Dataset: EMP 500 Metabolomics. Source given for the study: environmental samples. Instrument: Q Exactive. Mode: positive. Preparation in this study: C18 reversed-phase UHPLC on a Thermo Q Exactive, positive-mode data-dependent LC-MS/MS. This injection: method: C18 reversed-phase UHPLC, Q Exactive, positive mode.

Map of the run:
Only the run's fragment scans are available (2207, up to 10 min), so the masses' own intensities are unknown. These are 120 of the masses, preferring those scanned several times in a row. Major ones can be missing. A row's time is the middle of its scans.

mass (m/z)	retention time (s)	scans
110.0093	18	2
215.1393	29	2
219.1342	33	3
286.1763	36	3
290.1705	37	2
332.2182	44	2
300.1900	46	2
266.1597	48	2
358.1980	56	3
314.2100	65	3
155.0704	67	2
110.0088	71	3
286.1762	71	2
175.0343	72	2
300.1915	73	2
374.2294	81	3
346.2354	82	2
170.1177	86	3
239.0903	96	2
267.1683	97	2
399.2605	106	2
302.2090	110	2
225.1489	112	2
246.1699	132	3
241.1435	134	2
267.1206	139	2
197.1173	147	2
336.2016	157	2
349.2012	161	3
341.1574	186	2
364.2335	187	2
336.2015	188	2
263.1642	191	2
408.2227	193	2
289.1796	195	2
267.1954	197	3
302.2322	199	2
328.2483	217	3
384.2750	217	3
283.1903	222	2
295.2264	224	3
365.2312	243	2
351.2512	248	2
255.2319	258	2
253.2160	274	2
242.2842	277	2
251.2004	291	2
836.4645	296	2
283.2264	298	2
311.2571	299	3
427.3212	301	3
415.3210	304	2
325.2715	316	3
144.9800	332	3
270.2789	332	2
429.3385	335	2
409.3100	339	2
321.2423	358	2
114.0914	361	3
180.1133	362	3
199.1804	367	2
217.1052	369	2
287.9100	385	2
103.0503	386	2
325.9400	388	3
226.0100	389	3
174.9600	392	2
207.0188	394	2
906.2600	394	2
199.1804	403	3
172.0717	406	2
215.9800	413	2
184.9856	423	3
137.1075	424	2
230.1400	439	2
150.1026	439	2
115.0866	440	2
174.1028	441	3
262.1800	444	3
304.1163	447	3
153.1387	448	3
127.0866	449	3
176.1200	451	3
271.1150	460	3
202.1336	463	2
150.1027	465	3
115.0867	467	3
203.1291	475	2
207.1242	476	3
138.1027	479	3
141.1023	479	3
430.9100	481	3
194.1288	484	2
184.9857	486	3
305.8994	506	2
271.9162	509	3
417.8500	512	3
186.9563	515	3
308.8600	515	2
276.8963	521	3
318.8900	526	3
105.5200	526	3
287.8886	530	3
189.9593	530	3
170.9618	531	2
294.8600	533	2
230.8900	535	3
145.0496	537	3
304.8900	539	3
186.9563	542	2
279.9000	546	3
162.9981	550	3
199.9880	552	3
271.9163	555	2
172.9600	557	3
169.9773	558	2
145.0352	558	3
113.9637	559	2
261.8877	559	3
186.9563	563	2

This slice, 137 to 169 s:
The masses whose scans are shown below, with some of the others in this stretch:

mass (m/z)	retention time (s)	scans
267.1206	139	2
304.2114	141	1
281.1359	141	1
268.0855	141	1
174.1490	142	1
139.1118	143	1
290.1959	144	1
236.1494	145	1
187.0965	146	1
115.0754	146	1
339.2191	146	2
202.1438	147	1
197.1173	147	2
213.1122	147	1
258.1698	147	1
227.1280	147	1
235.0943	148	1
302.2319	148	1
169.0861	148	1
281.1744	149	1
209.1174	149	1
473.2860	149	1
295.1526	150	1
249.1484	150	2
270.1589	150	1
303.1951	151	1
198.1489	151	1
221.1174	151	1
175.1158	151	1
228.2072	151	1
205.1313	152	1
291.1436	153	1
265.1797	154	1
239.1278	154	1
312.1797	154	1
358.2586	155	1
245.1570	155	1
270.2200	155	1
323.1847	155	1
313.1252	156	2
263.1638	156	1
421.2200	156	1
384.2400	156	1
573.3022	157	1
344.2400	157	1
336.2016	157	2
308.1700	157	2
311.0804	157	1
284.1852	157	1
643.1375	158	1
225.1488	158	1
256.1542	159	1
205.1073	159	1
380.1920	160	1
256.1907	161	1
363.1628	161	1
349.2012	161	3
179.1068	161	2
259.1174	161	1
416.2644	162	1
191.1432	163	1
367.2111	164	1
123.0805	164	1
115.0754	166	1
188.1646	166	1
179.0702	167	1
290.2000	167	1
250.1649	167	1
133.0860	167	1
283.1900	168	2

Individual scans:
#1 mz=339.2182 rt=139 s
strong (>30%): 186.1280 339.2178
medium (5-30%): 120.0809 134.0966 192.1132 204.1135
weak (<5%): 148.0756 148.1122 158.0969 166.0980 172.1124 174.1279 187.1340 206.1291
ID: Small ions: 174.1279 C12H16N+, 172.1124 C12H14N+, 158.0969 C11H12N+, 148.1122 C10H14N+, 134.0966 C9H12N+, 120.0809 C8H10N+. Tentative formulas, best first: C20H27N4O+ 0.42. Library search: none.

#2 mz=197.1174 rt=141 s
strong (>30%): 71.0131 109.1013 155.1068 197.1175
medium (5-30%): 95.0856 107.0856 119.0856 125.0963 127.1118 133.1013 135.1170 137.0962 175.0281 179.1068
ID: The ion is C11H17O3+.
Annotated peaks: 71.0131 C3H3O2+; 95.0856 C7H11+; 107.0856 C8H11+ loss of C3H6O3; 109.1013 C8H13+ loss of C3H4O3; 119.0856 C9H11+ loss of C2H6O3; 125.0963 C8H13O+ loss of C3H4O2; 127.1118 C8H15O+ loss of C3H2O2; 133.1013 C10H13+ loss of CH2O2 + H2O; 135.1170 C10H15+ loss of CH2O3; 137.0962 C9H13O+ loss of C2H4O2; 155.1068 C9H15O2+ loss of C2H2O; 179.1068 C11H15O2+ loss of H2O; 197.1175 C11H17O3+ precursor

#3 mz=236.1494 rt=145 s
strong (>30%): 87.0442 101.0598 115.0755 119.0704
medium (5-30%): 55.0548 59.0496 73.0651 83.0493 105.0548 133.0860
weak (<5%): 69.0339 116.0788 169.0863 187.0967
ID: The ion is C10H22NO5+.
Annotated peaks: 55.0548 C4H7+; 59.0496 C3H7O+; 73.0651 C4H9O+; 83.0493 C5H7O+; 87.0442 C4H7O2+; 101.0598 C5H9O2+; 105.0548 C4H9O3+; 115.0755 C6H11O2+; 119.0704 C5H11O3+; 133.0860 C6H13O3+

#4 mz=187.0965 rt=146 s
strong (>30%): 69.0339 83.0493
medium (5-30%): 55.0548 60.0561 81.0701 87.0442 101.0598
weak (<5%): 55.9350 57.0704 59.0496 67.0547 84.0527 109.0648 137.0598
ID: The ion is C9H15O4+.
Annotated peaks: 55.0548 C4H7+; 67.0547 C5H7+; 69.0339 C4H5O+; 81.0701 C6H9+; 83.0493 C5H7O+; 87.0442 C4H7O2+; 101.0598 C5H9O2+ loss of C4H6O2; 137.0598 C8H9O2+

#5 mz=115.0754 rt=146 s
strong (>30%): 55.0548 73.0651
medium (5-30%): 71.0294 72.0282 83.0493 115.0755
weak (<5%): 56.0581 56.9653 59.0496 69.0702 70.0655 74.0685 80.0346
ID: The ion is C6H11O2+.
Annotated peaks: 55.0548 C4H7+ loss of C2H4O2; 73.0651 C4H9O+ loss of C2H2O; 83.0493 C5H7O+ loss of CH4O; 115.0755 C6H11O2+ precursor

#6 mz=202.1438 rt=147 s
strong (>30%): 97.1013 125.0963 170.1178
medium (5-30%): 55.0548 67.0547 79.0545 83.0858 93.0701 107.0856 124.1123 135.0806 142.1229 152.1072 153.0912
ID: Ion C10H20NO3+, likely [M+H]+ of C10H19NO3; structure open. Likely class: Fatty Acyls.
Chance of each structure for C10H19NO3 [M+H]+: 0.42 methyl 9-amino-9-oxononanoate, COC(=O)CCCCCCCC(N)=O; 0.03 10-amino-10-oxodecanoic acid, NC(=O)CCCCCCCCC(=O)O; 0.03 8-amino-3,6-dimethyl-8-oxooctanoic acid, CC(CCC(C)CC(=O)O)CC(N)=O; 0.52 something else
Annotated peaks: 55.0548 C4H7+; 67.0547 C5H7+; 79.0545 C6H7+; 83.0858 C6H11+; 93.0701 C7H9+; 97.1013 C7H13+; 107.0856 C8H11+; 124.1123 C8H14N+ loss of C2H6O3; 125.0963 C8H13O+ loss of C2H7NO2; 135.0806 C9H11O+; 142.1229 C8H16NO+ loss of C2H4O2; 152.1072 C9H14NO+; 153.0912 C9H13O2+; 170.1178 C9H16NO2+ loss of CH4O

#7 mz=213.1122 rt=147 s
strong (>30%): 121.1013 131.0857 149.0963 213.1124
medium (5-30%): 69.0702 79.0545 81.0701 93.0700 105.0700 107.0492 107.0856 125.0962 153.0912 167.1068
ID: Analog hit: FA 12:2;O2 | [M+H]+ | delta -16.0313 | -CH4. (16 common, 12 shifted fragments) Likely C11H16O4, observed as [M+H]+. The formula is firmer than the structure.
Annotated peaks: 69.0702 C5H9+; 79.0545 C6H7+; 81.0701 C6H9+; 93.0700 C7H9+; 105.0700 C8H9+; 107.0492 C7H7O+; 107.0856 C8H11+; 131.0857 C10H11+; 149.0963 C10H13O+ loss of CH2O2 + H2O; 167.1068 C10H15O2+ loss of CH2O2; 213.1124 C11H17O4+ precursor

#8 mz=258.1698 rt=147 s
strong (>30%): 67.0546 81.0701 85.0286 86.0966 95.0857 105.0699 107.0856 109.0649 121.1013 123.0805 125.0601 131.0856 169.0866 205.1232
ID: Best ion formula, uncertain: C13H24NO4+.
Annotated peaks: 67.0546 C5H7+; 81.0701 C6H9+; 85.0286 C4H5O2+; 86.0966 C5H12N+; 95.0857 C7H11+; 105.0699 C8H9+; 107.0856 C8H11+; 109.0649 C7H9O+; 123.0805 C8H11O+; 125.0601 C7H9O2+; 131.0856 C10H11+; 169.0866 C9H13O3+ loss of C4H11NO; 205.1232 C13H17O2+ loss of 2 H2O + NH3

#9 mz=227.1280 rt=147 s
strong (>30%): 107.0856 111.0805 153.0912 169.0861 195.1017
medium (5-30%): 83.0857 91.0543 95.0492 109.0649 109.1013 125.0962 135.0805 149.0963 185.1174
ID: The ion is C12H19O4+. Likely class: Keto acids and derivatives.
Annotated peaks: 83.0857 C6H11+; 91.0543 C7H7+; 95.0492 C6H7O+; 107.0856 C8H11+; 109.0649 C7H9O+; 109.1013 C8H13+; 111.0805 C7H11O+; 125.0962 C8H13O+; 135.0805 C9H11O+ loss of C3H8O3; 149.0963 C10H13O+ loss of C2H6O3; 153.0912 C9H13O2+ loss of C3H6O2; 169.0861 C9H13O3+ loss of C3H6O; 185.1174 C10H17O3+ loss of C2H2O; 195.1017 C11H15O3+ loss of CH4O

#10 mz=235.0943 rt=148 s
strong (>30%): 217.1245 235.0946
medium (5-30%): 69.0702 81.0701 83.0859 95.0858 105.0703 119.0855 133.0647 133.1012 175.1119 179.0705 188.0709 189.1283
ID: Comes out with scan 7, and together they fit one molecule, C11H16O4, as [M+H]+ there and [M+Na]+ here. So this ion is probably C11H16NaO4+.
Annotated peaks: 69.0702 C5H9+; 81.0701 C6H9+; 83.0859 C6H11+; 95.0858 C7H11+; 105.0703 C8H9+; 119.0855 C9H11+; 133.0647 C9H9O+; 133.1012 C10H13+; 179.0705 C10H11O3+; 235.0946 C11H16NaO4+ precursor

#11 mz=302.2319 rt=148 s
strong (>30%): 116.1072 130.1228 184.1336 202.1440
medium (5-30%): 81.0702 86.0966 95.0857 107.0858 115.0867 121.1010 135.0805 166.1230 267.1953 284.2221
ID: Best ion formula, uncertain: C16H32NO4+.
Annotated peaks: 81.0702 C6H9+; 86.0966 C5H12N+; 95.0857 C7H11+; 107.0858 C8H11+; 116.1072 C6H14NO+; 130.1228 C7H16NO+; 135.0805 C9H11O+; 166.1230 C10H16NO+; 184.1336 C10H18NO2+; 202.1440 C10H20NO3+; 267.1953 C16H27O3+ loss of H2O + NH3; 284.2221 C16H30NO3+ loss of H2O

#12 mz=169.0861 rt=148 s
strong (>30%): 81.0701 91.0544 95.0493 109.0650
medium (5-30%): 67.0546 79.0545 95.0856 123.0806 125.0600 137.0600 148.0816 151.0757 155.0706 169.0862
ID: The ion is C9H13O3+.
Annotated peaks: 67.0546 C5H7+; 79.0545 C6H7+ loss of C3H6O3; 81.0701 C6H9+ loss of C3H4O3; 91.0544 C7H7+ loss of C2H6O3; 95.0493 C6H7O+ loss of C3H6O2; 95.0856 C7H11+ loss of C2H2O3; 109.0650 C7H9O+ loss of C2H4O2; 123.0806 C8H11O+ loss of CH2O2; 125.0600 C7H9O2+ loss of C2H4O; 137.0600 C8H9O2+ loss of CH4O; 151.0757 C9H11O2+ loss of H2O; 155.0706 C8H11O3+ loss of CH2; 169.0862 C9H13O3+ precursor

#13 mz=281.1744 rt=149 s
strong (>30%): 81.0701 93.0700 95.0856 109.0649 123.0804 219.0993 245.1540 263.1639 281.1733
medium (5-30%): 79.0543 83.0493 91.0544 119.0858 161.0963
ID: The ion is C16H25O4+.
Annotated peaks: 79.0543 C6H7+; 81.0701 C6H9+; 83.0493 C5H7O+; 91.0544 C7H7+; 93.0700 C7H9+; 95.0856 C7H11+; 109.0649 C7H9O+; 119.0858 C9H11+; 123.0804 C8H11O+; 161.0963 C11H13O+; 245.1540 C16H21O2+ loss of 2 H2O; 263.1639 C16H23O3+ loss of H2O; 281.1733 C16H25O4+ precursor

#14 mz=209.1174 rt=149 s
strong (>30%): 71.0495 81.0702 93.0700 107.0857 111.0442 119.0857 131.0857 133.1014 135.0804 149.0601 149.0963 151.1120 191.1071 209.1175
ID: The ion is C12H17O3+.
Annotated peaks: 71.0495 C4H7O+; 81.0702 C6H9+; 93.0700 C7H9+; 107.0857 C8H11+; 111.0442 C6H7O2+ loss of C6H10O; 119.0857 C9H11+ loss of C3H6O3; 131.0857 C10H11+ loss of C2H6O3; 133.1014 C10H13+ loss of C2H4O3; 135.0804 C9H11O+ loss of C3H6O2; 149.0601 C9H9O2+ loss of C3H8O; 149.0963 C10H13O+ loss of C2H4O2; 151.1120 C10H15O+ loss of C2H2O2; 191.1071 C12H15O2+ loss of H2O; 209.1175 C12H17O3+ precursor

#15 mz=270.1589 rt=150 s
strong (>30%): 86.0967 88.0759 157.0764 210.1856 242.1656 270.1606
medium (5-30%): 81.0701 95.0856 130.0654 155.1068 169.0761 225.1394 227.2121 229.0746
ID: Neutral losses: CO to 242.1656. Small ions: 157.0764 C10H9N2+, 130.0654 C9H8N+, 95.0856 C7H11+, 88.0759 C4H10NO+, 86.0967 C5H12N+, 81.0701 C6H9+. Often a marker: 86.0967 (leucine or isoleucine immonium); isomers are possible. No formula scored well. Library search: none.

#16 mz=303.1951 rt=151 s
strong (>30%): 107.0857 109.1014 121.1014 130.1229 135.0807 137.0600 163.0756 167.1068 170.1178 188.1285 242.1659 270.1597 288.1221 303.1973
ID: Small ions: 109.1014 C8H13+, 107.0857 C8H11+. No formula scored well. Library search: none.

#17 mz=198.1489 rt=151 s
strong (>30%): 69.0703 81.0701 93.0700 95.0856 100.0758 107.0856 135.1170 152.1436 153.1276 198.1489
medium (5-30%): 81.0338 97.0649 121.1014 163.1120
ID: The ion is C11H20NO2+.
Annotated peaks: 69.0703 C5H9+; 81.0338 C5H5O+; 81.0701 C6H9+; 93.0700 C7H9+; 95.0856 C7H11+; 97.0649 C6H9O+; 100.0758 C5H10NO+ loss of C6H10O; 107.0856 C8H11+ loss of C3H9NO2; 135.1170 C10H15+ loss of CH5NO2; 152.1436 C10H18N+ loss of CH2O2; 153.1276 C10H17O+ loss of CH3NO; 163.1120 C11H15O+ loss of H2O + NH3; 198.1489 C11H20NO2+ precursor

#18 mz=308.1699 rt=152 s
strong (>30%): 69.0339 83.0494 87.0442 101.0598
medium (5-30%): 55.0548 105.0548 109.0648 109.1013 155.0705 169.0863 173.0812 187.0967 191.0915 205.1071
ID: Ion C13H26NO7+, likely [M+NH4]+ of C13H22O7; structure open.
Chance of each structure for C13H22O7 [M+NH4]+: 0.12 COC(=O)CC(C)OC(=O)CC(C)OC(=O)CC(C)O; 0.04 3-[3-(4-hydroxybutanoyloxy)pentanoyloxy]butanoic acid, CCC(CC(=O)OC(C)CC(=O)O)OC(=O)CCCO; 0.84 something else
Annotated peaks: 55.0548 C4H7+; 69.0339 C4H5O+; 83.0494 C5H7O+; 87.0442 C4H7O2+; 101.0598 C5H9O2+; 105.0548 C4H9O3+; 109.0648 C7H9O+; 109.1013 C8H13+; 155.0705 C8H11O3+; 169.0863 C9H13O3+; 173.0812 C8H13O4+; 187.0967 C9H15O4+; 191.0915 C8H15O5+; 205.1071 C9H17O5+

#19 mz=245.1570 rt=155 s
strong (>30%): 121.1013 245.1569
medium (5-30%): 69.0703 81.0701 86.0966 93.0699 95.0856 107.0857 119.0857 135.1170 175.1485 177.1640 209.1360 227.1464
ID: Neutral losses: H2O to 227.1464, 2 H2O to 209.1360. Small ions: 95.0856 C7H11+, 86.0966 C5H12N+, 81.0701 C6H9+, 69.0703 C5H9+. Often a marker: 86.0966 (leucine or isoleucine immonium); isomers are possible. No formula scored well. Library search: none.

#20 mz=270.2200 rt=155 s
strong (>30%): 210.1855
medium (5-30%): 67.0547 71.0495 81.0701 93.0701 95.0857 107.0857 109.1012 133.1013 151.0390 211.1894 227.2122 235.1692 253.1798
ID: Small ions: 133.1013 C10H13+, 109.1012 C8H13+, 107.0857 C8H11+, 95.0857 C7H11+, 93.0701 C7H9+, 81.0701 C6H9+, 67.0547 C5H7+. No formula scored well. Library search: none.

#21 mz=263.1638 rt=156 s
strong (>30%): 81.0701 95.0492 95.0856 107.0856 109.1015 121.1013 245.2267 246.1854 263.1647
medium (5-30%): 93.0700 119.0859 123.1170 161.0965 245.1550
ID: The ion is C16H23O3+.
Annotated peaks: 81.0701 C6H9+; 93.0700 C7H9+; 95.0492 C6H7O+; 95.0856 C7H11+; 107.0856 C8H11+; 109.1015 C8H13+; 119.0859 C9H11+; 123.1170 C9H15+; 161.0965 C11H13O+; 245.1550 C16H21O2+ loss of H2O; 263.1647 C16H23O3+ precursor

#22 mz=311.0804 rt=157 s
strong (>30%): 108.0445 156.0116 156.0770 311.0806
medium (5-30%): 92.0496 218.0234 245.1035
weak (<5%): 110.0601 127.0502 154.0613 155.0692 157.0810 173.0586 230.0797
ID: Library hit: Sulfadimethoxine; C12H14N4O4S; [M+H]+; COc1cc(NS(=O)(=O)c2ccc(N)cc2)nc(OC)n1. The spectrum does not separate it from Sulfadoxine (COc1ncnc(NS(=O)(=O)c2ccc(N)cc2)c1OC). Class: Benzenoids / Benzene and substituted derivatives.
Annotated peaks: 92.0496 C6H6N+; 108.0445 C6H6NO+; 110.0601 C6H8NO+; 127.0502 C5H7N2O2+; 154.0613 C6H8N3O2+; 156.0116 C6H6NO2S+; 156.0770 C6H10N3O2+; 218.0234 C6H8N3O4S+ loss of C6H7N; 245.1035 C12H13N4O2+ loss of H2O2S; 311.0806 C12H15N4O4S+ precursor

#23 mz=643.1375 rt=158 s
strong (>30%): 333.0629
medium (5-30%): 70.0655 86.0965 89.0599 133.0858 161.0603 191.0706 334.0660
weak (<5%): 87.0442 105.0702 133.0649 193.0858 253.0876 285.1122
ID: Comes out with scan 22, and the two masses fit one molecule, C12H14N4O4S, as [M+H]+ there and [2M+Na]+ here. Likely Sulfadimethoxine, COc1cc(NS(=O)(=O)c2ccc(N)cc2)nc(OC)n1 (C12H14N4O4S, [2M+Na]+). Likely class: Benzene and substituted derivatives. This ion alone may not settle the call.
Annotated peaks: 70.0655 C4H8N+; 86.0965 C5H12N+; 89.0599 C4H9O2+; 133.0858 C6H13O3+

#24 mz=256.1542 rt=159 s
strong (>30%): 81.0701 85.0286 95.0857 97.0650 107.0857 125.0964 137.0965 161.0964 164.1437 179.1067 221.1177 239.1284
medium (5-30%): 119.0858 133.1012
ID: The ion is C13H22NO4+.
Annotated peaks: 81.0701 C6H9+; 85.0286 C4H5O2+; 95.0857 C7H11+; 97.0650 C6H9O+; 107.0857 C8H11+; 119.0858 C9H11+; 125.0964 C8H13O+; 133.1012 C10H13+; 137.0965 C9H13O+; 161.0964 C11H13O+; 164.1437 C11H18N+ loss of C2H4O4; 179.1067 C11H15O2+ loss of C2H7NO2; 221.1177 C13H17O3+ loss of H2O + NH3; 239.1284 C13H19O4+ loss of NH3

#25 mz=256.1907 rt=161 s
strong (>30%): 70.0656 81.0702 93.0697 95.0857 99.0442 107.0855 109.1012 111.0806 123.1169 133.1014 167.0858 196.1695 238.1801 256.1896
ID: The ion is C14H26NO3+.
Annotated peaks: 70.0656 C4H8N+; 81.0702 C6H9+; 93.0697 C7H9+; 95.0857 C7H11+; 99.0442 C5H7O2+; 107.0855 C8H11+; 109.1012 C8H13+; 111.0806 C7H11O+; 123.1169 C9H15+; 133.1014 C10H13+; 196.1695 C12H22NO+ loss of C2H4O2; 238.1801 C14H24NO2+ loss of H2O; 256.1896 C14H26NO3+ precursor

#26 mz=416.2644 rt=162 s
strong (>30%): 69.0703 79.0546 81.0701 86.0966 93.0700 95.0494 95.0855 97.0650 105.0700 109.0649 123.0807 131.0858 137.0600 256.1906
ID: The ion is C21H38NO7+.
Annotated peaks: 69.0703 C5H9+; 79.0546 C6H7+; 81.0701 C6H9+; 93.0700 C7H9+; 95.0494 C6H7O+; 95.0855 C7H11+; 97.0650 C6H9O+; 105.0700 C8H9+; 109.0649 C7H9O+; 123.0807 C8H11O+; 131.0858 C10H11+; 137.0600 C8H9O2+; 256.1906 C14H26NO3+

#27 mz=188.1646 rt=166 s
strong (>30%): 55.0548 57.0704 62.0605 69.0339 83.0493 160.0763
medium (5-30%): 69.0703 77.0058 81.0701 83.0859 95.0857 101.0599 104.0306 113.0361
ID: Ion C10H22NO2+, likely [M+H]+ of C10H21NO2; structure open.
Chance of each structure for C10H21NO2 [M+H]+: 0.38 NAE 8:0, CCCCCCCC(=O)NCCO; 0.62 something else
Annotated peaks: 55.0548 C4H7+; 57.0704 C4H9+; 62.0605 C2H8NO+; 69.0339 C4H5O+; 69.0703 C5H9+; 81.0701 C6H9+; 83.0493 C5H7O+; 83.0859 C6H11+; 95.0857 C7H11+; 101.0599 C5H9O2+ loss of C5H13N

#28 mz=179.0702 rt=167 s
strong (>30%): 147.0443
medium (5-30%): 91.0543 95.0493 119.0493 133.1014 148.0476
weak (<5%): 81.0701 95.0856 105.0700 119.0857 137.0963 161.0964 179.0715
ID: Likely Methyl 4-hydroxycinnamate, COC(=O)C=Cc1ccc(O)cc1 or a close isomer (C10H10O3, [M+H]+). Likely class: Cinnamic acids and derivatives.
Chance of each structure for C10H10O3 [M+H]+: 0.46 Methyl 4-hydroxycinnamate, COC(=O)C=Cc1ccc(O)cc1; 0.04 methyl (2E)-3-(3-hydroxyphenyl)acrylate, COC(=O)C=Cc1cccc(O)c1; 0.50 something else
Annotated peaks: 91.0543 C7H7+ loss of C3H4O3; 95.0493 C6H7O+ loss of C4H4O2; 119.0493 C8H7O+ loss of C2H4O2; 147.0443 C9H7O2+ loss of CH4O; 179.0715 C10H11O3+ precursor

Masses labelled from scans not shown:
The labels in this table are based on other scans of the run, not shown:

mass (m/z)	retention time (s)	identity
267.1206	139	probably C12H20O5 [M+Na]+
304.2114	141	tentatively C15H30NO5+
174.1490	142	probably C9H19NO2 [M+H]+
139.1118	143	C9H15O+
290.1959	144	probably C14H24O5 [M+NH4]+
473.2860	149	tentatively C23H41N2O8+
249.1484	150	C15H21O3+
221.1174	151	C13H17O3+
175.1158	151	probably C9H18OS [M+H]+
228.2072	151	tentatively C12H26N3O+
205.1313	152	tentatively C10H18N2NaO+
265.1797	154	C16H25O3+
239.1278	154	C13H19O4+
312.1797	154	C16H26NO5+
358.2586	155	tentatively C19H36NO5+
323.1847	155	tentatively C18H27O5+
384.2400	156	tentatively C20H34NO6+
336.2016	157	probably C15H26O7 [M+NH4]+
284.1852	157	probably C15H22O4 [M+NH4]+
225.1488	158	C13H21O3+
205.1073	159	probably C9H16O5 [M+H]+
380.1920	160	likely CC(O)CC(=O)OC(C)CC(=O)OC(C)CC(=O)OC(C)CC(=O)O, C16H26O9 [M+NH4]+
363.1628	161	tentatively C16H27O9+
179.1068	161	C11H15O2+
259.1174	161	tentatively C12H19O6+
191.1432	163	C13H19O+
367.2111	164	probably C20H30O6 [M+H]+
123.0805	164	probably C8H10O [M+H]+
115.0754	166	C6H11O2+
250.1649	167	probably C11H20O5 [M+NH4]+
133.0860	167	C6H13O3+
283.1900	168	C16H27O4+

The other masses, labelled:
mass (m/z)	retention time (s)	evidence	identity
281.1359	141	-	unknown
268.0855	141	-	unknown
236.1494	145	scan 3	C10H22NO5+
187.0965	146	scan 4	C9H15O4+
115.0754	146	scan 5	C6H11O2+
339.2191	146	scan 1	unknown
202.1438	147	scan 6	probably C10H19NO3 [M+H]+
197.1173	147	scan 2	C11H17O3+
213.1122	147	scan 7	probably C11H16O4 [M+H]+
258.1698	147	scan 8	tentatively C13H24NO4+
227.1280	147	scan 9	C12H19O4+
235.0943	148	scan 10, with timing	probably [M+Na]+ of the molecule that gives 213.1122 (C11H16O4)
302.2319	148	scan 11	tentatively C16H32NO4+
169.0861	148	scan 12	C9H13O3+
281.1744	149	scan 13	C16H25O4+
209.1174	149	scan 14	C12H17O3+
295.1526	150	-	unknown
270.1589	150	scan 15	unknown
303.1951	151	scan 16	unknown
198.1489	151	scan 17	C11H20NO2+
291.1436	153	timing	probably [M+H]+ of the molecule that gives 308.1700 (C13H22O7)
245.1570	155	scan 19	unknown
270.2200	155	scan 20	unknown
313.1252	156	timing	probably [M+Na]+ of the molecule that gives 308.1700 (C13H22O7)
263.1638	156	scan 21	C16H23O3+
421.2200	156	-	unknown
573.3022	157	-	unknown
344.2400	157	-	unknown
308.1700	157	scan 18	probably C13H22O7 [M+NH4]+
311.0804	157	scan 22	putatively Sulfadimethoxine or an isomer, C12H14N4O4S [M+H]+, often an added standard
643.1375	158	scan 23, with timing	probably [2M+Na]+ of the molecule that gives 311.0804 (putatively Sulfadimethoxine or an isomer), often an added standard
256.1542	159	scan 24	C13H22NO4+
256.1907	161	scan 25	C14H26NO3+
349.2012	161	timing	probably [M+H-H2O]+ of the molecule that gives 367.2111 (C20H30O6)
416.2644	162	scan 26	C21H38NO7+
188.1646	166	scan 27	probably C10H21NO2 [M+H]+
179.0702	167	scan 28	likely Methyl 4-hydroxycinnamate or an isomer, C10H10O3 [M+H]+
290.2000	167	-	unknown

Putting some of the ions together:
- At 147 s, 2 masses probably come from one molecule, C11H16O4: 213.1122 [M+H]+ and 235.0943 [M+Na]+.
- At 157 s, 3 masses probably come from one molecule, C13H22O7: 308.1700 [M+NH4]+, 291.1436 [M+H]+ and 313.1252 [M+Na]+.
- At 157 s, 2 masses probably come from one molecule, putatively Sulfadimethoxine or an isomer (C12H14N4O4S), often an added standard: 311.0804 [M+H]+ and 643.1375 [2M+Na]+.
- At 164 s, 2 masses probably come from one molecule, C20H30O6: 367.2111 [M+H]+ and 349.2012 [M+H-H2O]+.